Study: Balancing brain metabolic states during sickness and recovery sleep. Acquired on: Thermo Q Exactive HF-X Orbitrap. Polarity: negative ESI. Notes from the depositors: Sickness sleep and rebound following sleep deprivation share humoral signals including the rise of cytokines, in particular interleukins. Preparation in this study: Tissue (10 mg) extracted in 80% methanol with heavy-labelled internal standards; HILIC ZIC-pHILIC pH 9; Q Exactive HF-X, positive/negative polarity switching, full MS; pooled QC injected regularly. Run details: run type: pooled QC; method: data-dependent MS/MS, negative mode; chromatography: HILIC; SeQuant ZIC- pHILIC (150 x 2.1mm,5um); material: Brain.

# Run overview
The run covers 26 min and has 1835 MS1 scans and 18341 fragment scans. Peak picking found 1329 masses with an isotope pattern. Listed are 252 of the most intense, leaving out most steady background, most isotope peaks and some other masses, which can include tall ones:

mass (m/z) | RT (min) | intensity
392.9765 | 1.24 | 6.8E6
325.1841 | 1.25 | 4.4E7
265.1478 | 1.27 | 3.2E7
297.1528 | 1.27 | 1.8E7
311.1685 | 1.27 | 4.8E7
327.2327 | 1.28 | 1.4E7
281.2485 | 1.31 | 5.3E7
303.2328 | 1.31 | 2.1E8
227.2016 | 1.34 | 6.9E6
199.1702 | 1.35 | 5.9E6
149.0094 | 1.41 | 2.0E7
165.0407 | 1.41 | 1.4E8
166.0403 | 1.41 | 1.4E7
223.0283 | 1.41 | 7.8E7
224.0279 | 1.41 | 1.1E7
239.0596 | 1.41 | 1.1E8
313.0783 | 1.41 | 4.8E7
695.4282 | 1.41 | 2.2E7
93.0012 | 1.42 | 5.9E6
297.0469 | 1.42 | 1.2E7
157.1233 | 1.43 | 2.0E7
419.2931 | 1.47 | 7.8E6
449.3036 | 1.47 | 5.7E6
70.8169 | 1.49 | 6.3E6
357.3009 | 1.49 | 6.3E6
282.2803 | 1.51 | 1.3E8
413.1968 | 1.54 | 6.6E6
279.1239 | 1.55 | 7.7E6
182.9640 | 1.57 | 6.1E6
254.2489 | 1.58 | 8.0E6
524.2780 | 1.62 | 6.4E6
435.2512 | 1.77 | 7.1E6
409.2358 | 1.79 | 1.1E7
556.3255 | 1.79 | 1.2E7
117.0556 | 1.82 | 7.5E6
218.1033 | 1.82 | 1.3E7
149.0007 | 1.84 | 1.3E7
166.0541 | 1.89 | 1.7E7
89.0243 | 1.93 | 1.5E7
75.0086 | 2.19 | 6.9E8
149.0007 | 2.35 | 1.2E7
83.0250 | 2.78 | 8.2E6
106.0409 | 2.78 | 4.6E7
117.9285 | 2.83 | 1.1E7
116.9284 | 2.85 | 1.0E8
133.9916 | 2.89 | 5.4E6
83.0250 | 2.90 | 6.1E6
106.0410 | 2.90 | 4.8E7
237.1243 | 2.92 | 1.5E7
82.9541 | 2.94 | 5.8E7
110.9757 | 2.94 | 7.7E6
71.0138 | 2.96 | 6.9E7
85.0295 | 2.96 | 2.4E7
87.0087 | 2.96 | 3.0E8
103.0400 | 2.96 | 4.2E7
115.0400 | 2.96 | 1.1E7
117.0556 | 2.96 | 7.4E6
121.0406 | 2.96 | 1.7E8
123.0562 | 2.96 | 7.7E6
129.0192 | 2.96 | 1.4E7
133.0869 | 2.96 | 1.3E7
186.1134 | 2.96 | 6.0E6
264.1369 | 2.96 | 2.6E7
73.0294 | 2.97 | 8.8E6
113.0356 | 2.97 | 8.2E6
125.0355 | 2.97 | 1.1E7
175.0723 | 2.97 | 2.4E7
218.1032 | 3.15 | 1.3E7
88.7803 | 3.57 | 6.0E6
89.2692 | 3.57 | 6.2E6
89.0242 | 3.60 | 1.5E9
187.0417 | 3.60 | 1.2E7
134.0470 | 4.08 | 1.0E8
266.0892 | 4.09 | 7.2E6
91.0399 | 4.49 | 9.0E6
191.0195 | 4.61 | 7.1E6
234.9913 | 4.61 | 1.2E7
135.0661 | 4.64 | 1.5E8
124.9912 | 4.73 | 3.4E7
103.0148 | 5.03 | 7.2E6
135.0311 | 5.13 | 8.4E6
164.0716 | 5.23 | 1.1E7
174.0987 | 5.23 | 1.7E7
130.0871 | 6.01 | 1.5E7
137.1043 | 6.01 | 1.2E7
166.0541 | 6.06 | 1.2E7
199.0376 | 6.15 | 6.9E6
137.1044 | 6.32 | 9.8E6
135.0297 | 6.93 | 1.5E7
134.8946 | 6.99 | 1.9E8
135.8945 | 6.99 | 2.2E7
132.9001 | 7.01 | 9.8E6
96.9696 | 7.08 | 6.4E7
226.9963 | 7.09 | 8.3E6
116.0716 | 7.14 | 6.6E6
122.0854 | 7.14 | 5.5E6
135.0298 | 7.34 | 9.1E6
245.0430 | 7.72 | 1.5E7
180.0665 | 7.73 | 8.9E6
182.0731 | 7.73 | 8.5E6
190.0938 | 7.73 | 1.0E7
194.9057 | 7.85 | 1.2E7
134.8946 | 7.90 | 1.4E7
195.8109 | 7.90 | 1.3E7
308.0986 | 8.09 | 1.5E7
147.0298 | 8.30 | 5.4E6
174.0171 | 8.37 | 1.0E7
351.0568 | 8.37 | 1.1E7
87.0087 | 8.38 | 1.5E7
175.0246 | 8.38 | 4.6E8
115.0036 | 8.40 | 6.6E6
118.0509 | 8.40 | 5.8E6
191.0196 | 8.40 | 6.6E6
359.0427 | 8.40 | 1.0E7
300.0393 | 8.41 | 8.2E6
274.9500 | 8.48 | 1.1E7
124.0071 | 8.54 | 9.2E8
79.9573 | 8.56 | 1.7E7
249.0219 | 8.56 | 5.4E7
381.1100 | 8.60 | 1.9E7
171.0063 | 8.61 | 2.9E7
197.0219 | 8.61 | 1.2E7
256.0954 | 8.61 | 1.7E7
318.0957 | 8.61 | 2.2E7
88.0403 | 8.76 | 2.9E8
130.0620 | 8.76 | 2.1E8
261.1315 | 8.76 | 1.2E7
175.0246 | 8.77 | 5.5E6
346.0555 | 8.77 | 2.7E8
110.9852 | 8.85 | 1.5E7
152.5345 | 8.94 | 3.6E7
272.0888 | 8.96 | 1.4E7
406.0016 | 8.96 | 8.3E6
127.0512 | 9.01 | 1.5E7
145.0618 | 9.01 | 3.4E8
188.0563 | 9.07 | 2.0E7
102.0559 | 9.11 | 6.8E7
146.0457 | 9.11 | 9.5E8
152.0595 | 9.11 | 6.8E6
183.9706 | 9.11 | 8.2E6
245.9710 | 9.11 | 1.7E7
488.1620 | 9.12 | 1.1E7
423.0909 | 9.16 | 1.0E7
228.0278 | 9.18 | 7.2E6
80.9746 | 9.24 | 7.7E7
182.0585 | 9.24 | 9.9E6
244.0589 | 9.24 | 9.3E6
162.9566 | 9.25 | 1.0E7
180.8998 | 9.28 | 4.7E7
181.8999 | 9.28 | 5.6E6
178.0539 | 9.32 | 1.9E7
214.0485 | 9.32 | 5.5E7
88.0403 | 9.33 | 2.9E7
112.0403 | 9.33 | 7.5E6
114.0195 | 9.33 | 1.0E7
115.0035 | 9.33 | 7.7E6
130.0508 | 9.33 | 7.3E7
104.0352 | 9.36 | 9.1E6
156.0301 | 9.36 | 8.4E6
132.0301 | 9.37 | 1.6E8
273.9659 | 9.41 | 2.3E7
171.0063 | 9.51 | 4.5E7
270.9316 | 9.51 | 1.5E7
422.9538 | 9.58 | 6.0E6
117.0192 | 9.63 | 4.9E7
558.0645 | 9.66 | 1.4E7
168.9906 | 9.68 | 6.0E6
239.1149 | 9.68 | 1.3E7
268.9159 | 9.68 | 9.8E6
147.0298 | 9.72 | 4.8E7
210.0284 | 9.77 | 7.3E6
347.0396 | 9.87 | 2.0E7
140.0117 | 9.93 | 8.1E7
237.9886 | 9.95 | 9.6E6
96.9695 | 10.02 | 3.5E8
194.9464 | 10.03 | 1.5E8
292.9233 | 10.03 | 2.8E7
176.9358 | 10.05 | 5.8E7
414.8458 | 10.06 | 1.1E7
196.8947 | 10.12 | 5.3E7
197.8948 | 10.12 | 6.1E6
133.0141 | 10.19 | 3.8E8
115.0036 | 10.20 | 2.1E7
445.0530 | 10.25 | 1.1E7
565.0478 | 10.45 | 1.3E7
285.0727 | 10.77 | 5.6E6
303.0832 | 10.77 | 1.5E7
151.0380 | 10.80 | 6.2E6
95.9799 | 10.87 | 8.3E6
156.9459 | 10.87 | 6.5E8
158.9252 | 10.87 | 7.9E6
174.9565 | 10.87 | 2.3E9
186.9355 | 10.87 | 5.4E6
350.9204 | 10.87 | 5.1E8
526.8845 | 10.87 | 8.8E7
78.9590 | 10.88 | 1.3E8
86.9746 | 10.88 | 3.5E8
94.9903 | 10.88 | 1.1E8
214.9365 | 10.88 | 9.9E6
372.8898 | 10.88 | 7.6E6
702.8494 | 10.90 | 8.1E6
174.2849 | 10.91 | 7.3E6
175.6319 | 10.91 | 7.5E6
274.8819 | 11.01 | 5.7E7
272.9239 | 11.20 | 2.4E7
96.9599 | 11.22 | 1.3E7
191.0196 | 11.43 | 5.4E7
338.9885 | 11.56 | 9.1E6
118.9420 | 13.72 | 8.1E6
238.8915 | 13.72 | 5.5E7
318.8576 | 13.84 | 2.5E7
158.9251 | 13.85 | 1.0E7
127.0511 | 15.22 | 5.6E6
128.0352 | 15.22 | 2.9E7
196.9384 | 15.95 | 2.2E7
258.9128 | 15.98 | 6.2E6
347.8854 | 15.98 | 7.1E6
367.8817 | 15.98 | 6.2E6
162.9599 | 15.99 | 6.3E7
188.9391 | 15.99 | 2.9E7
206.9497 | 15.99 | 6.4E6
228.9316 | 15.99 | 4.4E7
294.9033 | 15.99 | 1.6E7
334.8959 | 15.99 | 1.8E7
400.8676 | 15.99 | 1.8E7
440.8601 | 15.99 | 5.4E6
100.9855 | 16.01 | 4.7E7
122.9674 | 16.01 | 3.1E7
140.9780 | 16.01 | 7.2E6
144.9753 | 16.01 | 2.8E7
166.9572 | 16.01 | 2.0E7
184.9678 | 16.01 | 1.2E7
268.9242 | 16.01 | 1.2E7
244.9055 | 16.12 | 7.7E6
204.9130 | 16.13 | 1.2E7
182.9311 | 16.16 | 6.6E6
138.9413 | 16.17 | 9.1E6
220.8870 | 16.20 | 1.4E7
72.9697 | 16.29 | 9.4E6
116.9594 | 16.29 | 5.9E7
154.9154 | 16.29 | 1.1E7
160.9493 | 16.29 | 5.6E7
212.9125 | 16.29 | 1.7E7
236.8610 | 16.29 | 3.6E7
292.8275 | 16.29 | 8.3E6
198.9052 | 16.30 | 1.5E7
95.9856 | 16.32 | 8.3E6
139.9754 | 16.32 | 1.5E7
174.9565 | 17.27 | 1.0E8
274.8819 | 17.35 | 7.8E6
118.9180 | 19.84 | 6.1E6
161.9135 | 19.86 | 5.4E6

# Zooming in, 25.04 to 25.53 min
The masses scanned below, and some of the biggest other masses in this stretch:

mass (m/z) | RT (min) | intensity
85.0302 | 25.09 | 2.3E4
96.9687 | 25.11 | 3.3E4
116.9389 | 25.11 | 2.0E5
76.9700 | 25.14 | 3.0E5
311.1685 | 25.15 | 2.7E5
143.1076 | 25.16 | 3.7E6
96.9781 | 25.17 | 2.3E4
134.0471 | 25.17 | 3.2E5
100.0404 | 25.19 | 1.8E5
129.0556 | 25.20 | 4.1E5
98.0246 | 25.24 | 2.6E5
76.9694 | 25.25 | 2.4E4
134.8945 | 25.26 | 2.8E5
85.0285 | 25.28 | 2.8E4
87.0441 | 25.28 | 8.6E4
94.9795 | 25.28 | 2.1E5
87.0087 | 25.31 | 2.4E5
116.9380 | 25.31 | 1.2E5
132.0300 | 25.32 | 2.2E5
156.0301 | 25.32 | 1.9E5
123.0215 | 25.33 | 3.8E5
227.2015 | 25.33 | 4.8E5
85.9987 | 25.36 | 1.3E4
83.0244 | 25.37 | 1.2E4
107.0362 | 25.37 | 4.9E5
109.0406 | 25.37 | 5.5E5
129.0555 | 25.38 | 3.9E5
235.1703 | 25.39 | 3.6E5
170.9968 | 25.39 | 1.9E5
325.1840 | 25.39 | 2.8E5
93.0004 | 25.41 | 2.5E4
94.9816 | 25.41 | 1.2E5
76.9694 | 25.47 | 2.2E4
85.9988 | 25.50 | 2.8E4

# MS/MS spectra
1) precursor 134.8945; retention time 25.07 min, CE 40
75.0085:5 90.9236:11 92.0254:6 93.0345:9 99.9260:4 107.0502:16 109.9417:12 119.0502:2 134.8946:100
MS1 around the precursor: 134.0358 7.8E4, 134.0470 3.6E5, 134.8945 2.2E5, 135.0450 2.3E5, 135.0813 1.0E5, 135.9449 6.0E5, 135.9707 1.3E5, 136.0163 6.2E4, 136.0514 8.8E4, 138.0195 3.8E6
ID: No confident formula. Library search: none. The spectrum may be mixed.

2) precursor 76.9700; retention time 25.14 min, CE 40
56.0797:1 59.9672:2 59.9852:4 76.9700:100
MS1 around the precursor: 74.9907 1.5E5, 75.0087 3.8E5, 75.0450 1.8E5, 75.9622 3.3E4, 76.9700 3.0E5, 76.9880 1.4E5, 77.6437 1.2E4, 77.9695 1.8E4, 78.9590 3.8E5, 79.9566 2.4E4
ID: Reads as inorganic or metal-containing ion.

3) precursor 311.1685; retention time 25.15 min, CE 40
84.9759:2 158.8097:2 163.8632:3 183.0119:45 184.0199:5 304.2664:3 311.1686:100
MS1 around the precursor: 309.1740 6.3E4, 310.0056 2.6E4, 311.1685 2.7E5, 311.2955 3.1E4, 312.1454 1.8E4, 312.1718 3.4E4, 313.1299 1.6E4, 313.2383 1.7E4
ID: Best ion formula, uncertain: C17H27O3S-.
Peaks: 311.1686: C17H27O3S- precursor; 183.0119: C8H7O3S-; 84.9759: C3HOS-

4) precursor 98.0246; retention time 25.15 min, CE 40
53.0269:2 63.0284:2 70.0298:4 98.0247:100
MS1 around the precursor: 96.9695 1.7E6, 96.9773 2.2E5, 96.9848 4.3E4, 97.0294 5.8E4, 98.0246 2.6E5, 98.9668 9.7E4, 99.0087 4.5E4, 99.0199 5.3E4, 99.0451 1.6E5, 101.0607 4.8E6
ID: Composition C4H4NO2-; not identified further.
Peaks: 98.0247: C4H4NO2- precursor; 70.0298: C3H4NO- loss of CO

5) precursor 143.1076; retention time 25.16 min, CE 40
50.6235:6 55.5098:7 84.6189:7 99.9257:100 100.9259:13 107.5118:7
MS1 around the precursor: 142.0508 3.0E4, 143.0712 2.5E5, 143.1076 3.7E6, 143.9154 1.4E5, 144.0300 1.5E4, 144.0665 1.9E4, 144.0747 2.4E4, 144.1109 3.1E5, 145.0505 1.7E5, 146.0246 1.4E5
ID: Likely formula C8H16O2 ([M-H]-, ion C8H15O2-). Much of the strong signal is not assigned to this ion.

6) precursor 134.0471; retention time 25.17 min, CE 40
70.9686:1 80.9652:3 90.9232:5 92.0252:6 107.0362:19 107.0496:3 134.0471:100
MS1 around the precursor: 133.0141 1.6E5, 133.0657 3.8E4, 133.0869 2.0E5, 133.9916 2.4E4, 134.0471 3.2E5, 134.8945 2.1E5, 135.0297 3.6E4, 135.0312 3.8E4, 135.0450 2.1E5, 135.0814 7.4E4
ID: Composition C5H4N5-; not identified further.
Peaks: 134.0471: C5H4N5- precursor; 107.0362: C4H3N4- loss of HCN; 92.0252: C4H2N3- loss of CH2N2

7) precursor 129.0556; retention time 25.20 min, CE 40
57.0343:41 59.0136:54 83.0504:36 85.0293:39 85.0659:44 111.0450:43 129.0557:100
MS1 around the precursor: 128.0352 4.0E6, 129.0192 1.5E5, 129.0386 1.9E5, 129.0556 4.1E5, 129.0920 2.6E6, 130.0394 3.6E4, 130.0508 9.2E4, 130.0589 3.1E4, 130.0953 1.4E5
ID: Composition C6H9O3-; not identified further.
Peaks: 129.0557: C6H9O3- precursor; 111.0450: C6H7O2- loss of H2O; 85.0659: C5H9O- loss of CO2; 85.0293: C4H5O2- loss of C2H4O; 83.0504: C5H7O- loss of CH2O2; 59.0136: C2H3O2- loss of C4H6O; 57.0343: C3H5O- loss of C3H4O2

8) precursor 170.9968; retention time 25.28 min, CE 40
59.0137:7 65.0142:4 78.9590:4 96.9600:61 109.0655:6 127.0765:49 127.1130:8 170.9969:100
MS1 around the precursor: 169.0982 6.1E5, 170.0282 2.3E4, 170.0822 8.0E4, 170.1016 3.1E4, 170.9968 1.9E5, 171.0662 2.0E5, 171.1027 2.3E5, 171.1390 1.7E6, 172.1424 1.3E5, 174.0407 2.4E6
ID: Composition C3H7O6S-; not identified further. Class: Organic sulfuric acids and derivatives.
Peaks: 170.9969: C3H7O6S- precursor; 96.9600: HO4S- loss of C3H6O2; 59.0137: C2H3O2-

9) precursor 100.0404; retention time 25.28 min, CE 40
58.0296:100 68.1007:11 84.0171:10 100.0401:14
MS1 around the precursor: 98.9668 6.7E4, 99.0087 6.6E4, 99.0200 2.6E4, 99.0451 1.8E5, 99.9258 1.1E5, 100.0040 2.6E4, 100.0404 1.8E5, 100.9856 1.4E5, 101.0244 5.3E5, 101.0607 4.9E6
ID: Likely formula C4H7NO2 ([M-H]-, ion C4H6NO2-).
Peaks: 100.0401: C4H6NO2- precursor; 58.0296: C2H4NO- loss of C2H2O
Candidates for C4H7NO2 [M-H]-, with the chance of each: Diacetamide, CC(=O)NC(C)=O, p=0.35; something else, p=0.65

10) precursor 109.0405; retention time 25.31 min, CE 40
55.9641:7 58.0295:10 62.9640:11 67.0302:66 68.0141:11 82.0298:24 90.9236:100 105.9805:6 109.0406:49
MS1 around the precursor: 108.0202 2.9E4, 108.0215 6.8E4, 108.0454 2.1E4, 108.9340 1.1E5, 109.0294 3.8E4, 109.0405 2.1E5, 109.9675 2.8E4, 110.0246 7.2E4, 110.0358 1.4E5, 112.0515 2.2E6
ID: Likely formula C5H6N2O ([M-H]-, ion C5H5N2O-).

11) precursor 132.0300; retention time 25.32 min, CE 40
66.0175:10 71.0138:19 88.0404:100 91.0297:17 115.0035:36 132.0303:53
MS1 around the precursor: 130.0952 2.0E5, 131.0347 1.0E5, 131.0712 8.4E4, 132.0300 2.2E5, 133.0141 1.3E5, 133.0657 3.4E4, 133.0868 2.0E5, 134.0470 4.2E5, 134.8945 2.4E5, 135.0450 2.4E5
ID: Composition C4H6NO4-; not identified further.
Peaks: 132.0303: C4H6NO4- precursor; 115.0035: C4H3O4- loss of NH3; 88.0404: C3H6NO2- loss of CO2; 71.0138: C3H3O2- loss of CH3NO2

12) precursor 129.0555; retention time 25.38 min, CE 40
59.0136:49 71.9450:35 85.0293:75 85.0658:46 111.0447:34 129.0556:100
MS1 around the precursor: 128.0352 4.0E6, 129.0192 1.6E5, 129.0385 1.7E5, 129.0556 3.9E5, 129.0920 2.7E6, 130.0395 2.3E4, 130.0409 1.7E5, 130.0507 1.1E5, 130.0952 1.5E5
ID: Composition C6H9O3-; not identified further.
Peaks: 129.0556: C6H9O3- precursor; 111.0447: C6H7O2- loss of H2O; 85.0658: C5H9O- loss of CO2; 85.0293: C4H5O2- loss of C2H4O; 59.0136: C2H3O2- loss of C4H6O

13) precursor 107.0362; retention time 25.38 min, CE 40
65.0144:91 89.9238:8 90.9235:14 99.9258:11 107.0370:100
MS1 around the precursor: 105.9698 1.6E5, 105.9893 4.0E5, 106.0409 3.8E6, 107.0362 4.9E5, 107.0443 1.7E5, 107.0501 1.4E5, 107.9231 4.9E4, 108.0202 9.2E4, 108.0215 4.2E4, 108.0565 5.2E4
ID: Likely formula C4H4N4 ([M-H]-, ion C4H3N4-).
Peaks: 107.0370: C4H3N4- precursor; 65.0144: C3HN2- loss of CH2N2

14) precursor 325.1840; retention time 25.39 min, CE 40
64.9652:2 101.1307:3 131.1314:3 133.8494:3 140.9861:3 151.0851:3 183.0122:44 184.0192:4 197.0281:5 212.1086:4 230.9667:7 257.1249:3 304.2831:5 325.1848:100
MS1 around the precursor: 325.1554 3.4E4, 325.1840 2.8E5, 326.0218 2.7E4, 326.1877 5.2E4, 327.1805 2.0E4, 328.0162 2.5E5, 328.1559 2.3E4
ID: Likely formula C18H30O3S ([M-H]-, ion C18H29O3S-).
Peaks: 325.1848: C18H29O3S- precursor; 197.0281: C9H9O3S-; 183.0122: C8H7O3S-

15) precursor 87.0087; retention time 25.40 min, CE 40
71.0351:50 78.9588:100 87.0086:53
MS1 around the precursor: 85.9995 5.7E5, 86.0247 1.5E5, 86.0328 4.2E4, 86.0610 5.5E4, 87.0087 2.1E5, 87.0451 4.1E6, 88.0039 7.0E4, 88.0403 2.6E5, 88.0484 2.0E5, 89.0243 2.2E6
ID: Composition C3H3O3-; not identified further. A better scan would help confirm this. The spectrum may be mixed.

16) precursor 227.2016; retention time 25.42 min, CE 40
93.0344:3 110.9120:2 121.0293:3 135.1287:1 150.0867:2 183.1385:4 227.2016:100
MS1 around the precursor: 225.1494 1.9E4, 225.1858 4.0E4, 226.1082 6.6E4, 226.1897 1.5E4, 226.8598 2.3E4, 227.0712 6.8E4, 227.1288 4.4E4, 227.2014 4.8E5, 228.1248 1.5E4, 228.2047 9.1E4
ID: Likely formula C14H28O2 ([M-H]-, ion C14H27O2-).

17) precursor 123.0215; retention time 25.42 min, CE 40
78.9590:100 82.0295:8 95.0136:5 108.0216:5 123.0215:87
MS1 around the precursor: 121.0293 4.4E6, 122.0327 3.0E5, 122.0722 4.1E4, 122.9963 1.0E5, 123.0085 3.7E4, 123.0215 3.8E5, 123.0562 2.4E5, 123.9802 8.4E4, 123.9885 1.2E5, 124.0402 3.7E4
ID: Likely formula C3H9O3P ([M-H]-, ion C3H8O3P-). Class: Organic phosphonic acids and derivatives.
Peaks: 123.0215: C3H8O3P- precursor; 78.9590: O3P- loss of C3H8
Candidates for C3H9O3P [M-H]-, with the chance of each: propylphosphonic acid, CCCP(=O)(O)O, p=0.28; propan-2-ylphosphonic acid, CC(C)P(=O)(O)O, p=0.09; something else, p=0.63

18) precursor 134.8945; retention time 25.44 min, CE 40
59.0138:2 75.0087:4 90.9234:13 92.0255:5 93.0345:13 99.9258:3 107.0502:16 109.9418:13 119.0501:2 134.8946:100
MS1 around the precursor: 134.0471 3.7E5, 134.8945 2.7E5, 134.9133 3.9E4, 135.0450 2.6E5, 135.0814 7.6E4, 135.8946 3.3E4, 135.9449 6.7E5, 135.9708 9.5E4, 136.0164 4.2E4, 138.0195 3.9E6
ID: No confident formula. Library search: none. The spectrum may be mixed.

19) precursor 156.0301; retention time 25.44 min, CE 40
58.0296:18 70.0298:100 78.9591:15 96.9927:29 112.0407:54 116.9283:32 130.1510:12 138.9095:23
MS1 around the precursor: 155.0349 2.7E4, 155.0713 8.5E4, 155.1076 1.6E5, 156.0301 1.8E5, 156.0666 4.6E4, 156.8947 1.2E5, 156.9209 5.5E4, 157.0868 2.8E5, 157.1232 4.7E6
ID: Composition C6H6NO4-; not identified further.
Peaks: 112.0407: C5H6NO2- loss of CO2; 96.9927: C4HO3- loss of C2H5NO; 70.0298: C3H4NO- loss of C3H2O3; 58.0296: C2H4NO- loss of C4H2O3

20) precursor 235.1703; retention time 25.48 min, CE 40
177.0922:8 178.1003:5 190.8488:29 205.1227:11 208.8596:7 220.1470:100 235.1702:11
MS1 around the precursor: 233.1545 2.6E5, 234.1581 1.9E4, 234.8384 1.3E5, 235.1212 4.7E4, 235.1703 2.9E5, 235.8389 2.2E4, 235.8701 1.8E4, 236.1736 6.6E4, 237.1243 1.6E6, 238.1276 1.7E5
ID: Likely formula C15H24O2 ([M-H]-, ion C15H23O2-). Class: Phenols.
Peaks: 235.1702: C15H23O2- precursor; 220.1470: C14H20O2-•; 205.1227: C13H17O2- loss of C2H6; 177.0922: C11H13O2- loss of C4H10
Candidates for C15H24O2 [M-H]-, with the chance of each: 2,6-di-tert-butyl-4-methoxyphenol, COc1cc(C(C)(C)C)c(O)c(C(C)(C)C)c1, p=0.31; 2,5-Di-tert-butyl-4-methoxyphenol, COc1cc(C(C)(C)C)c(O)cc1C(C)(C)C, p=0.16; something else, p=0.53

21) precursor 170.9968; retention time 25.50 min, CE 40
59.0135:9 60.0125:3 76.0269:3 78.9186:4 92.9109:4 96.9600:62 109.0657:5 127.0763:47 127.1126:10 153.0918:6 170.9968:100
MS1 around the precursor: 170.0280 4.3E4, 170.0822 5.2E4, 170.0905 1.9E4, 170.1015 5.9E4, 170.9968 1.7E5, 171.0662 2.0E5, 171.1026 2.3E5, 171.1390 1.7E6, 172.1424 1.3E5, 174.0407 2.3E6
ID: Composition C3H7O6S-; not identified further.
Peaks: 170.9968: C3H7O6S- precursor; 96.9600: HO4S- loss of C3H6O2; 59.0135: C2H3O2-

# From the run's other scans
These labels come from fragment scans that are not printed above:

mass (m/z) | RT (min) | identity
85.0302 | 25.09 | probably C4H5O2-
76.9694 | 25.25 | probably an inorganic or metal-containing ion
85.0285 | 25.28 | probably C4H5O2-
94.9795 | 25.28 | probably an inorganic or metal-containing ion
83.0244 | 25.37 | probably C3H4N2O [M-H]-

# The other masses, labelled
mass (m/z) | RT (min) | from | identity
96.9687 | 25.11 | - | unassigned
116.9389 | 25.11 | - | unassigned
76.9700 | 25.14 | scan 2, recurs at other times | probably an inorganic or metal-containing ion (perhaps background, or a peak's tail)
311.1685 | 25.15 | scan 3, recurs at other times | tentatively C17H27O3S- (perhaps background, or a peak's tail)
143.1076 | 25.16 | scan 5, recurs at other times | probably C8H16O2 [M-H]- (the spectrum may be mixed) (perhaps background, or a peak's tail)
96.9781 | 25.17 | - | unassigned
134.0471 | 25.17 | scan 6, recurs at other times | C5H4N5- (perhaps background, or a peak's tail)
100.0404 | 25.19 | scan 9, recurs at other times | probably C4H7NO2 [M-H]- (perhaps background, or a peak's tail)
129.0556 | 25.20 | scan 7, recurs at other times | C6H9O3- (perhaps background, or a peak's tail)
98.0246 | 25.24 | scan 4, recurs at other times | C4H4NO2- (perhaps background, or a peak's tail)
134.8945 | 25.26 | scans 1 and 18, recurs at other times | unassigned (perhaps background, or a peak's tail)
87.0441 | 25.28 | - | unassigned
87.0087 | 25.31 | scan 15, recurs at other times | probably C3H3O3- (the spectrum may be mixed) (perhaps background, or a peak's tail)
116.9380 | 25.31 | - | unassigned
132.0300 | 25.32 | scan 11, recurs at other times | C4H6NO4- (perhaps background, or a peak's tail)
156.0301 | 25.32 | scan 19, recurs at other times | C6H6NO4- (perhaps background, or a peak's tail)
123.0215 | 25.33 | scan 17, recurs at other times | probably C3H9O3P [M-H]- (perhaps background, or a peak's tail)
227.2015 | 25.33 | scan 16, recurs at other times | probably C14H28O2 [M-H]- (perhaps background, or a peak's tail)
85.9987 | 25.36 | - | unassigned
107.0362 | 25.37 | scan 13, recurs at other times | probably C4H4N4 [M-H]- (perhaps background, or a peak's tail)
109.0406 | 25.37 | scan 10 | probably C5H6N2O [M-H]-
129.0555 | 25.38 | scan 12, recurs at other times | C6H9O3- (perhaps background, or a peak's tail)
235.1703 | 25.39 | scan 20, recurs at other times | probably C15H24O2 [M-H]- (perhaps background, or a peak's tail)
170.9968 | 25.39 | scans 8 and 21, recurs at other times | C3H7O6S- (perhaps background, or a peak's tail)
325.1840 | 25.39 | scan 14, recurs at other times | probably C18H30O3S [M-H]- (perhaps background, or a peak's tail)
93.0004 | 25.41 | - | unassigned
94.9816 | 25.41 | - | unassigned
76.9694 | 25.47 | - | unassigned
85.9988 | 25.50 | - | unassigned